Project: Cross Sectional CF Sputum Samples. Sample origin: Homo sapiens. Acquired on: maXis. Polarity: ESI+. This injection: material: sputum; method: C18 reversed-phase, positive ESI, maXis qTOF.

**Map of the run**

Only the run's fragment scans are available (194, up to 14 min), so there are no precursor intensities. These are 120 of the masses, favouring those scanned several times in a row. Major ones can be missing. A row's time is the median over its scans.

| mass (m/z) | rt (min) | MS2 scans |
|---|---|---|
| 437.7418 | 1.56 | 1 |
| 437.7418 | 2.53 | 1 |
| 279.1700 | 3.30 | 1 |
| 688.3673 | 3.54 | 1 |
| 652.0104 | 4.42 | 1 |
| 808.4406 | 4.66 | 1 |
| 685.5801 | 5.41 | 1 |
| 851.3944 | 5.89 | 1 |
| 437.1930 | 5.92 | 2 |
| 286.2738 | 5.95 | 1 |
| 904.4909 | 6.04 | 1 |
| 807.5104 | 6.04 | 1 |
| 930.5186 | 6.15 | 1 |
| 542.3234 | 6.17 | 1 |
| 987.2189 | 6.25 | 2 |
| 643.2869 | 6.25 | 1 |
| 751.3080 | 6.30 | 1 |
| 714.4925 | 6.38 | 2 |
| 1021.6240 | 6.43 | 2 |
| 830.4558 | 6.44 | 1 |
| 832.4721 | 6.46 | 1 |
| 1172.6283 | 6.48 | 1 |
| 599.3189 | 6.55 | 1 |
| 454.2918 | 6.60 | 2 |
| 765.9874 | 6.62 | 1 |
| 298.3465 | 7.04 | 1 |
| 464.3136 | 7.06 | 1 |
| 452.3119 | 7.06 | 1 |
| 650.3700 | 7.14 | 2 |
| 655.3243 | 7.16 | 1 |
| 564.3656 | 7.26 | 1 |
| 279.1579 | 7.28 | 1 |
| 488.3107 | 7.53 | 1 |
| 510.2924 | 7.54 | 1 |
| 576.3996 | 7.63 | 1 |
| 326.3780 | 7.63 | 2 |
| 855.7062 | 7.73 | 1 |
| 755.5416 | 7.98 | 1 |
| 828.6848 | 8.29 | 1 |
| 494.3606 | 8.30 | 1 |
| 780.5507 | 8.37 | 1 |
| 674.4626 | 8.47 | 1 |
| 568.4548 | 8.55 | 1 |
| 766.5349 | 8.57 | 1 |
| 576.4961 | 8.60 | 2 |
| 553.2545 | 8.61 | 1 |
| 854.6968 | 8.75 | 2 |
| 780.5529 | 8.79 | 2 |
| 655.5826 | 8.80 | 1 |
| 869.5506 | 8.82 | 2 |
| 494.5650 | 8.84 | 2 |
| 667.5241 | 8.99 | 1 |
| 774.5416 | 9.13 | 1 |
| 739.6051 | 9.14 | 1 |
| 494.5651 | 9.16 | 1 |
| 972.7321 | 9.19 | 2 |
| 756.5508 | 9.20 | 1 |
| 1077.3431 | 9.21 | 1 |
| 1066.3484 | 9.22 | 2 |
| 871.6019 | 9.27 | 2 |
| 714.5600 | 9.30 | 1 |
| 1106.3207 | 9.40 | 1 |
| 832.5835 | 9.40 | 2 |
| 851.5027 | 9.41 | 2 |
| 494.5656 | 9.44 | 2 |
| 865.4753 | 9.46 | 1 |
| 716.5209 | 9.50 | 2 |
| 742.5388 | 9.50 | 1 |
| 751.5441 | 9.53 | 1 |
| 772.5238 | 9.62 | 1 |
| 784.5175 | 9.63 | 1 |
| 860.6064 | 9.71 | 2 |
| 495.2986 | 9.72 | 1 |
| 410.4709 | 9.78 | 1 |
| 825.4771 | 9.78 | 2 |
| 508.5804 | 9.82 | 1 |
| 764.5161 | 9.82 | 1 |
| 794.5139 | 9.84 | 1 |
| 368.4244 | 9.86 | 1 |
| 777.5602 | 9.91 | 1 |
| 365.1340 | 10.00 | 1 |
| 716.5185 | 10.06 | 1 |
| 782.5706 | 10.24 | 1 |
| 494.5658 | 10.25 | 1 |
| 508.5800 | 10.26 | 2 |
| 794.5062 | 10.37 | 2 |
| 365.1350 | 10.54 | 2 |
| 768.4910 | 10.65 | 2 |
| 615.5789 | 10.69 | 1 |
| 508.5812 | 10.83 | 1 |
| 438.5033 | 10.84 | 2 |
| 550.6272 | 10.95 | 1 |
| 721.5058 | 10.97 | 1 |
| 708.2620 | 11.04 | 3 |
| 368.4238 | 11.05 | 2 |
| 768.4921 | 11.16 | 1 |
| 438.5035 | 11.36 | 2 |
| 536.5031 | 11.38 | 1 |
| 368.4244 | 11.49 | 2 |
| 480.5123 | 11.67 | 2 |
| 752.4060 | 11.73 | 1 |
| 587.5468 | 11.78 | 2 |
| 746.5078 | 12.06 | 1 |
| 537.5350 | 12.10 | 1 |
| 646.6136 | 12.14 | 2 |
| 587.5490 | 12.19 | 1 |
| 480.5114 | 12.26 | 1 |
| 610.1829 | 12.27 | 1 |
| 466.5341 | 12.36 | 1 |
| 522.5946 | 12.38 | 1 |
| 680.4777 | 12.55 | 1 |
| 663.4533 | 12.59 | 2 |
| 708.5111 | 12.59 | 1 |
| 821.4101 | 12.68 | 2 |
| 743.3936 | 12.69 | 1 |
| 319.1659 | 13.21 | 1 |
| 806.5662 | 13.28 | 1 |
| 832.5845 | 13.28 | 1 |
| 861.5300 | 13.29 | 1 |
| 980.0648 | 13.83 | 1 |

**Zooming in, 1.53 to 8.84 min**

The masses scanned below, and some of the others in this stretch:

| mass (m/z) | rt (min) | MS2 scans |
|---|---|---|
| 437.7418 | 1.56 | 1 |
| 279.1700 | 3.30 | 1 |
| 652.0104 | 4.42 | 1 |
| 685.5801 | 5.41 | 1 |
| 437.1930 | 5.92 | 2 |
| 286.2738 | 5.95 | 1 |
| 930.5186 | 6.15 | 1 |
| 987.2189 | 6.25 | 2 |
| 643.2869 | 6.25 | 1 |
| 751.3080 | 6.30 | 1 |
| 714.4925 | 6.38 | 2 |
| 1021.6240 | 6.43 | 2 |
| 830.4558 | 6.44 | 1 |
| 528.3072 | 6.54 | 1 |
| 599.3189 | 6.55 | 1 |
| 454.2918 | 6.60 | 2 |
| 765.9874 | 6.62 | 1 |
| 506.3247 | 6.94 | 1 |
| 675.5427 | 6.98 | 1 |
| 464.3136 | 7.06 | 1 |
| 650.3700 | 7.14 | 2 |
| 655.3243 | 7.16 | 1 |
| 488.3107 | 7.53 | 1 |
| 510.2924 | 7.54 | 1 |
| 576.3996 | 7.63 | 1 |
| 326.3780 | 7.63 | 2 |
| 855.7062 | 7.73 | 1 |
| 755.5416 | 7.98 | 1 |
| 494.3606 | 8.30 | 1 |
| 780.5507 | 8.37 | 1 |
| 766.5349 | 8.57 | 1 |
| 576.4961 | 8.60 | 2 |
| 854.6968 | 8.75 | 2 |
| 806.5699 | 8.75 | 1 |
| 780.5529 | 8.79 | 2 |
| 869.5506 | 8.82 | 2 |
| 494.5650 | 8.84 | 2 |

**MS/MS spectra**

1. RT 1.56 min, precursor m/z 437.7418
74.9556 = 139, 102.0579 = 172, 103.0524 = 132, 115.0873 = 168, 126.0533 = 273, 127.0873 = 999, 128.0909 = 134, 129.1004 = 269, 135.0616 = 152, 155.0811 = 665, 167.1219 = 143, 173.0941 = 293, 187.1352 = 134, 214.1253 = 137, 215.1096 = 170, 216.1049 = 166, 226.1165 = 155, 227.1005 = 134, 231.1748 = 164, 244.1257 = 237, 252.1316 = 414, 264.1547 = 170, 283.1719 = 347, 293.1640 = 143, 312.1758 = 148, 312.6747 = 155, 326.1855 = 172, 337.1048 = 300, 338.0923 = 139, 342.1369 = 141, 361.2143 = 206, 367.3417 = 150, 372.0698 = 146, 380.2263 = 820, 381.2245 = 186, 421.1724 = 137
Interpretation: Low-mass fragments fit 127.0873 C6H11N2O+, 115.0873 C5H11N2O+.

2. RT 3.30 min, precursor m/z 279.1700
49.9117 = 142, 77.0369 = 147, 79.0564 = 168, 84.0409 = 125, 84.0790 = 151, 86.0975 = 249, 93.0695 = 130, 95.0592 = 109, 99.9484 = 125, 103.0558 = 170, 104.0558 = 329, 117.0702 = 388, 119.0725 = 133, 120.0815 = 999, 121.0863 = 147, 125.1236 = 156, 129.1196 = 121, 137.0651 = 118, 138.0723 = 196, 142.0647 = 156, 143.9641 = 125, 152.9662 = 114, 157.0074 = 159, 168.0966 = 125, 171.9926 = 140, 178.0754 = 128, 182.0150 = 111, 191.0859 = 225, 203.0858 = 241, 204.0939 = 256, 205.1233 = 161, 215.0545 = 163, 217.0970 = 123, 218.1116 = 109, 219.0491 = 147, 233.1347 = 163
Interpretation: Ion C15H23N2O3+, likely [M+H]+ of C15H22N2O3; structure open. Some main peaks are unassigned, so the spectrum may be mixed.

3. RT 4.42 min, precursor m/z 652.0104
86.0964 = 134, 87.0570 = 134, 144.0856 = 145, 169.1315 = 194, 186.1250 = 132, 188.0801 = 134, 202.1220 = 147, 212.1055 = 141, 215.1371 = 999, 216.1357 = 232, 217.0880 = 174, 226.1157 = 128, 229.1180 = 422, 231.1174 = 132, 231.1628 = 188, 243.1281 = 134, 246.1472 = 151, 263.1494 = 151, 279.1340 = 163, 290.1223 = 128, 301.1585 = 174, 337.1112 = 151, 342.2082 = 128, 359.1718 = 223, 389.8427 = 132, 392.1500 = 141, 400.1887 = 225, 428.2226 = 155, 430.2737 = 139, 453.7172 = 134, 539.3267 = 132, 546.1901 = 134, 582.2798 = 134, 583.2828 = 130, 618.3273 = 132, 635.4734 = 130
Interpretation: Low-mass fragments fit 86.0964 C5H12N+.

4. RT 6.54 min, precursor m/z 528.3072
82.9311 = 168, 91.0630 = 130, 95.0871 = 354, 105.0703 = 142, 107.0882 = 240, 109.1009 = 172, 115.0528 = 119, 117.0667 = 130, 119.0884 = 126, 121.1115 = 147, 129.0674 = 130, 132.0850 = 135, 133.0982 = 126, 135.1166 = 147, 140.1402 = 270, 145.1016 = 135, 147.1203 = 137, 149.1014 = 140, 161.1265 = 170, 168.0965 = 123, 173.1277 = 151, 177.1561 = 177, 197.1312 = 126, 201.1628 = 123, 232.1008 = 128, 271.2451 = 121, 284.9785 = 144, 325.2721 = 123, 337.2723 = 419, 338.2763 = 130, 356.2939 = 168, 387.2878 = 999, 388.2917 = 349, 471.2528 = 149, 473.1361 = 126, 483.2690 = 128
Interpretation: Ion formula probably C27H47NO7P+.

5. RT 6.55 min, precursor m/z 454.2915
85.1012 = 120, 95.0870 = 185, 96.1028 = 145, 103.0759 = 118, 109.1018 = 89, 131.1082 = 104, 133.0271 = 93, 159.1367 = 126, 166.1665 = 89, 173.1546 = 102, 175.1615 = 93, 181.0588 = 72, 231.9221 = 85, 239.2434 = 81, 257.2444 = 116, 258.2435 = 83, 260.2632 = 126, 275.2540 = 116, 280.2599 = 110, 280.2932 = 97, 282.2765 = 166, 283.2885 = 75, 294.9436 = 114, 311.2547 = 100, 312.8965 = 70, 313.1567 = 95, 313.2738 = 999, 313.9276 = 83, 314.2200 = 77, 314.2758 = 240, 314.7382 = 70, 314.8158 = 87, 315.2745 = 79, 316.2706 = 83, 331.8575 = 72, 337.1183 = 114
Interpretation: [M+H]+ of LPE 16:0, C21H44NO7P (rule-based lipid annotation). The spectrum gives chain length, not branching or attachment site.
Peak formulas, by exact mass: 85.1012 = C6H13+; 103.0759 = C5H11O2+; 109.1018 = C8H13+; 173.1546 = C10H21O2+; 258.2435 = C15H32NO2+; 313.2738 = C19H37O3+

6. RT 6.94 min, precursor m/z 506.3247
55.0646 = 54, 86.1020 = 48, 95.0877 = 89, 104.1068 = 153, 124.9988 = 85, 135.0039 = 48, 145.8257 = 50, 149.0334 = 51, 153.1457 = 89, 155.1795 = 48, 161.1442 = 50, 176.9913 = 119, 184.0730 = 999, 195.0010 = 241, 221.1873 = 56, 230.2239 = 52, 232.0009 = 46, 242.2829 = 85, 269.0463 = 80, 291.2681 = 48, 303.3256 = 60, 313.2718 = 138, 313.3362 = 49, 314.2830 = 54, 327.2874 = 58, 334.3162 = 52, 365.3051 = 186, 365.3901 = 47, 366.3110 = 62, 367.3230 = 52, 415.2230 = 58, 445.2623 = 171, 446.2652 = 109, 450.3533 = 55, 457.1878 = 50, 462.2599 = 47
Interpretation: Ion formula probably C25H49NO7P+. Class: Glycerophospholipids.
Peak formulas, by exact mass: 104.1068 = C5H14NO+; 124.9988 = C2H6O4P+; 155.1795 = C11H23+; 242.2829 = C16H36N+; 291.2681 = C20H35O+; 313.2718 = C19H37O3+; 314.2830 = C22H36N+; 327.2874 = C20H39O3+; 365.3051 = C23H41O3+; 367.3230 = C23H43O3+; 446.2652 = C22H41NO6P+ (loss of C3H8O); 462.2599 = C22H41NO7P+ (loss of C3H8)

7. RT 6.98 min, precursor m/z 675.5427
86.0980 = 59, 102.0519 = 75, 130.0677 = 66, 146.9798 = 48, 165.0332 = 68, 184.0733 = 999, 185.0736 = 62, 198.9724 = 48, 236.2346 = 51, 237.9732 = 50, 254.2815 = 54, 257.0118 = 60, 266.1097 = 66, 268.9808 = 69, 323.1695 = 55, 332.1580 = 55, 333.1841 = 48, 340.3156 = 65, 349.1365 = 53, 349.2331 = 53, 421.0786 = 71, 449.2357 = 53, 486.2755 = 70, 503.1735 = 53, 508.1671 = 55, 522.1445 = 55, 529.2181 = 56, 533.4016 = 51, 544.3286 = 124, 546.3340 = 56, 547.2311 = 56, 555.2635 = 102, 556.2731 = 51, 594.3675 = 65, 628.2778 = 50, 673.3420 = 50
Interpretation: Probably SM 32:1;O2, C37H75N2O6P, as [M+H]+.

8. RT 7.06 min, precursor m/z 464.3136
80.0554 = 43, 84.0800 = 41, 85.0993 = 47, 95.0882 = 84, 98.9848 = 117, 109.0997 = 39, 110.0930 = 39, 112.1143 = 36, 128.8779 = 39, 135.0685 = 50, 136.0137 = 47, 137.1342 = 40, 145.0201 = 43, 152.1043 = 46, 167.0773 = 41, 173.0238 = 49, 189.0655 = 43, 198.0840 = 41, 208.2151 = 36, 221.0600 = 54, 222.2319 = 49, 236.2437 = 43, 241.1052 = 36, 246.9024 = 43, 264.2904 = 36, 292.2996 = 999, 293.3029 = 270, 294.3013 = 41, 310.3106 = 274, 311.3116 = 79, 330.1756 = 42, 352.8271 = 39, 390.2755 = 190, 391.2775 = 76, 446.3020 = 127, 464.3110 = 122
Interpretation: Ion C23H47NO6P+, likely [M+H]+ of C23H46NO6P; structure open. Class: Glycerophospholipids.
Peak formulas, by exact mass: 84.0800 = C5H10N+; 98.9848 = H4O4P+; 292.2996 = C20H38N+; 310.3106 = C20H40NO+; 390.2755 = C20H41NO4P+ (loss of C3H6O2); 446.3020 = C23H45NO5P+ (loss of H2O); 464.3110 = precursor
Ranked candidates for C23H46NO6P [M+H]+: CCCCCC=CCC=CCCCCCCCCNCCOP(=O)(O)OCC(O)CO (in silico) (0.14); not listed (0.86)

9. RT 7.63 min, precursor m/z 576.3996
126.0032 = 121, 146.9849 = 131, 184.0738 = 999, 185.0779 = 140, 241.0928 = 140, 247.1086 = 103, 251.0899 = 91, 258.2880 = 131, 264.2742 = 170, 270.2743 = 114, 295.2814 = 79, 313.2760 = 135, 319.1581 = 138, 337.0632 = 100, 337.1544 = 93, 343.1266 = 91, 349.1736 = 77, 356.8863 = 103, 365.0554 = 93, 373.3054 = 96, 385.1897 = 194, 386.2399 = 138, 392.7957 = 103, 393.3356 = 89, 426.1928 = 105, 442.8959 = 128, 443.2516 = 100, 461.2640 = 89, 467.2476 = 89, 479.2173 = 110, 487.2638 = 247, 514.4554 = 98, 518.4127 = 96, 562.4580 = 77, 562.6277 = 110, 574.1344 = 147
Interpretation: Ion formula probably C30H59NO7P+. Some main peaks are unassigned, so the spectrum may be mixed.

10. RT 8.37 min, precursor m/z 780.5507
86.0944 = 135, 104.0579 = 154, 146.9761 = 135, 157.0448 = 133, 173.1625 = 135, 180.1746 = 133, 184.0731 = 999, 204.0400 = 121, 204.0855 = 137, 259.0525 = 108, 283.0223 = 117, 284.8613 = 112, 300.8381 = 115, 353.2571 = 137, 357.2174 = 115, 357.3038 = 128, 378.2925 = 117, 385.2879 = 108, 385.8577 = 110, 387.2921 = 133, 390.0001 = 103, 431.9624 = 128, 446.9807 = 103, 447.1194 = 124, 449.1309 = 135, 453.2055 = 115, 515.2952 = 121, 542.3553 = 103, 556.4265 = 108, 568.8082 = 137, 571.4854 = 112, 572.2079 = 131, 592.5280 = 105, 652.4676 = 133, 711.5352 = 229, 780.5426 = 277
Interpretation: Level 3: PC 36:5 | C44H78NO8P | [M+H]+.
Peak formulas, by exact mass: 180.1746 = C12H22N+; 204.0855 = C8H14NO5+; 353.2571 = C20H35NO4+•; 357.2174 = C19H34O4P+; 357.3038 = C24H39NO+•; 453.2055 = C23H34O7P+; 592.5280 = C37H70NO4+; 652.4676 = C37H67NO6P+

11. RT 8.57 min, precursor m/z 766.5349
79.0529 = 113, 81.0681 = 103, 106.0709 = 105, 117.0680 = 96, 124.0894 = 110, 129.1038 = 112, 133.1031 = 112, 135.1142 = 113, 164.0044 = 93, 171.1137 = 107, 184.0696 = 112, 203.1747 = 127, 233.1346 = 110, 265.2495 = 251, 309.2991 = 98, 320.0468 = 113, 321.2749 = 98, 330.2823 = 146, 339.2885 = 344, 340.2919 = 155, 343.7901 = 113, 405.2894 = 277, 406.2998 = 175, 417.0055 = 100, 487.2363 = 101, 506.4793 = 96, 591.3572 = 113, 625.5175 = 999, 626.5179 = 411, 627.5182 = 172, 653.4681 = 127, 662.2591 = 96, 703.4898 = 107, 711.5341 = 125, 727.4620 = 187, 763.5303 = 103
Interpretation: The ion is C43H77NO8P+.

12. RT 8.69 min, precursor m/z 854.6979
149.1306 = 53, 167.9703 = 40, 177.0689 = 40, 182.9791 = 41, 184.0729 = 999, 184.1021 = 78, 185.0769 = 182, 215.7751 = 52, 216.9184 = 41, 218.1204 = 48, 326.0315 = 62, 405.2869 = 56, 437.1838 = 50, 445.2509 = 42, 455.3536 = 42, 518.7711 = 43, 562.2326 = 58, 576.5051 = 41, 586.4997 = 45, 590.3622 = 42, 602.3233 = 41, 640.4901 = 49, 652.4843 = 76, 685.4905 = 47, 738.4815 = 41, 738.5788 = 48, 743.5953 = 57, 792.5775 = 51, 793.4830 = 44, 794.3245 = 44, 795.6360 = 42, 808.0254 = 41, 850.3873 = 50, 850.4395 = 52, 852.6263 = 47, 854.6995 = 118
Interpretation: ether phosphatidylcholine; PC O-42:3; C50H96NO7P; [M+H]+.
Peak formulas, by exact mass: 455.3536 = C30H47O3+; 738.5788 = C43H81NO6P+; 743.5953 = C43H84O7P+; 854.6995 = precursor

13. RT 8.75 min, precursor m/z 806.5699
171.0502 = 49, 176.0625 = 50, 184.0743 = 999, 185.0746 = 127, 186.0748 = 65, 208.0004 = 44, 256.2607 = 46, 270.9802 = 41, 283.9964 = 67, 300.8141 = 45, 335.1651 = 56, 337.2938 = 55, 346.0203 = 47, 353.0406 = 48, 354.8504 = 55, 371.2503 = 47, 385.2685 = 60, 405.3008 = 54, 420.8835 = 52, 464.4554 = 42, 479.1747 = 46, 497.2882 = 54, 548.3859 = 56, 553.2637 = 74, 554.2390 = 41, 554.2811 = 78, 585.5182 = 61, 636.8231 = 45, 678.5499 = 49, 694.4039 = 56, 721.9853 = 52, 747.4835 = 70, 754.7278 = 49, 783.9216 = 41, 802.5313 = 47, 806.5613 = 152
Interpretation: [M+H]+ of PC 38:6, C46H80NO8P (rule-based lipid annotation).
Peak formulas, by exact mass: 186.0748 = C8H12NO4+; 208.0004 = C5H7NO6P+; 283.9964 = C10H7NO7P+; 335.1651 = C22H23O3+; 385.2685 = C18H42O6P+; 405.3008 = C25H41O4+; 548.3859 = C32H55NO4P+; 806.5613 = precursor

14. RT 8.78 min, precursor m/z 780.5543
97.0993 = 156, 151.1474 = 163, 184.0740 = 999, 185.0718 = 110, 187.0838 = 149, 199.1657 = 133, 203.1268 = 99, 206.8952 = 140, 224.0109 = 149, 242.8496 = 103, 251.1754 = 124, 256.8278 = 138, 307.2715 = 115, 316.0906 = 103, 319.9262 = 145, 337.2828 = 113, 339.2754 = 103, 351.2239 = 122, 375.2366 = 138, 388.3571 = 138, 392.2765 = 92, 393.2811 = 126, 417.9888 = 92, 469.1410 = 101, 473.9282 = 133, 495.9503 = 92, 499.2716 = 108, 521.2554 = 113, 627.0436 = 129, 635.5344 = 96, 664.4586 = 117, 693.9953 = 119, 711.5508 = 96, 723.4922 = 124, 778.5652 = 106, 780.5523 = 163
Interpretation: Lipid: PC 36:5 (C44H78NO8P, [M+H]+).
Peak formulas, by exact mass: 151.1474 = C11H19+; 203.1268 = C10H19O4+; 224.0109 = C9H7NO4P+; 251.1754 = C12H28O3P+; 388.3571 = C26H46NO+; 393.2811 = C27H37O2+; 499.2716 = C25H42NO7P+•; 664.4586 = C42H65O4P+•; 723.4922 = C41H72O8P+ (loss of C3H7N); 780.5523 = precursor

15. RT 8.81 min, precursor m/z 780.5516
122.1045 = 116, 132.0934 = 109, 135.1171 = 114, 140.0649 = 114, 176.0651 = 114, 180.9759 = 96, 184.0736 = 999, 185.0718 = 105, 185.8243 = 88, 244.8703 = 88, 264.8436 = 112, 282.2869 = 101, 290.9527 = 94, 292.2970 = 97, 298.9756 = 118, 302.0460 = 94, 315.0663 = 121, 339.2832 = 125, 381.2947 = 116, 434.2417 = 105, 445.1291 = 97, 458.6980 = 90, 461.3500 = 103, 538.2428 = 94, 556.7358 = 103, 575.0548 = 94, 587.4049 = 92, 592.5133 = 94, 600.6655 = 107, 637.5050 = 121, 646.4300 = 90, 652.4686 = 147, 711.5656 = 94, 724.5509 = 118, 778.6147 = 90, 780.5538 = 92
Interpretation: phosphatidylcholine; PC 36:5; C44H78NO8P; [M+H]+.
Peak formulas, by exact mass: 135.1171 = C10H15+; 587.4049 = C32H60O7P+; 652.4686 = C37H67NO6P+; 780.5538 = precursor

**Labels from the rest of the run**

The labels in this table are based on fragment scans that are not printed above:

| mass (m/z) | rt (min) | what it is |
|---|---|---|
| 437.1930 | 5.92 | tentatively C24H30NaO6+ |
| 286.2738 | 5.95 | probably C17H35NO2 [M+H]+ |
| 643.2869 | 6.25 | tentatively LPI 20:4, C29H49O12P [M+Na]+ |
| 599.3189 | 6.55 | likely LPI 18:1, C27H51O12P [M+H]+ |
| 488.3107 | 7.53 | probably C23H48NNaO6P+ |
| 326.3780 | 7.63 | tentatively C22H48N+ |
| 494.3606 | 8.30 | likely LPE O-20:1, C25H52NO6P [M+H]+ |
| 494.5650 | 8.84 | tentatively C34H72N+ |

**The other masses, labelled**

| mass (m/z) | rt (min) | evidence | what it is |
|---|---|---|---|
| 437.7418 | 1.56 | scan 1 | not assigned |
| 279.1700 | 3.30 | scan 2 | probably C15H22N2O3 [M+H]+ (the spectrum may be mixed) |
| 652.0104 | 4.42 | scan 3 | not assigned |
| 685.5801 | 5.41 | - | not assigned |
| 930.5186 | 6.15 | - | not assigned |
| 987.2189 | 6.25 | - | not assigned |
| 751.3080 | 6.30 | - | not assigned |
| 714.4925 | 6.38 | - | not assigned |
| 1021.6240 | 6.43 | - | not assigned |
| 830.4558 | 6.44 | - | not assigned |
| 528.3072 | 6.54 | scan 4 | tentatively C27H47NO7P+ |
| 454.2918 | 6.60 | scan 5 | LPE 16:0, C21H44NO7P [M+H]+ |
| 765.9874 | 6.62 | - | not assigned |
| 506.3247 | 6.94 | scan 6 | tentatively C25H49NO7P+ |
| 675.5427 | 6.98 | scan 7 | likely SM 32:1;O2, C37H75N2O6P [M+H]+ |
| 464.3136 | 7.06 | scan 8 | probably C23H46NO6P [M+H]+ |
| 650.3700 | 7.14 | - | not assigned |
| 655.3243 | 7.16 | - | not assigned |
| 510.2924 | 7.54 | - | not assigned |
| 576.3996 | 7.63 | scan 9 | tentatively C30H59NO7P+ (the spectrum may be mixed) |
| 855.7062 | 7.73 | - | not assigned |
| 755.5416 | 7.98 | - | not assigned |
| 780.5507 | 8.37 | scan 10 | PC 36:5, C44H78NO8P [M+H]+ |
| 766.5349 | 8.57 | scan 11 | probably C43H77NO8P+ |
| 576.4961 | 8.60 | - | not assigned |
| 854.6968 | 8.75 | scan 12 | PC O-42:3, C50H96NO7P [M+H]+ |
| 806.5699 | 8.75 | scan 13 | PC 38:6, C46H80NO8P [M+H]+ |
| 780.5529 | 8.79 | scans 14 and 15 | PC 36:5, C44H78NO8P [M+H]+ |
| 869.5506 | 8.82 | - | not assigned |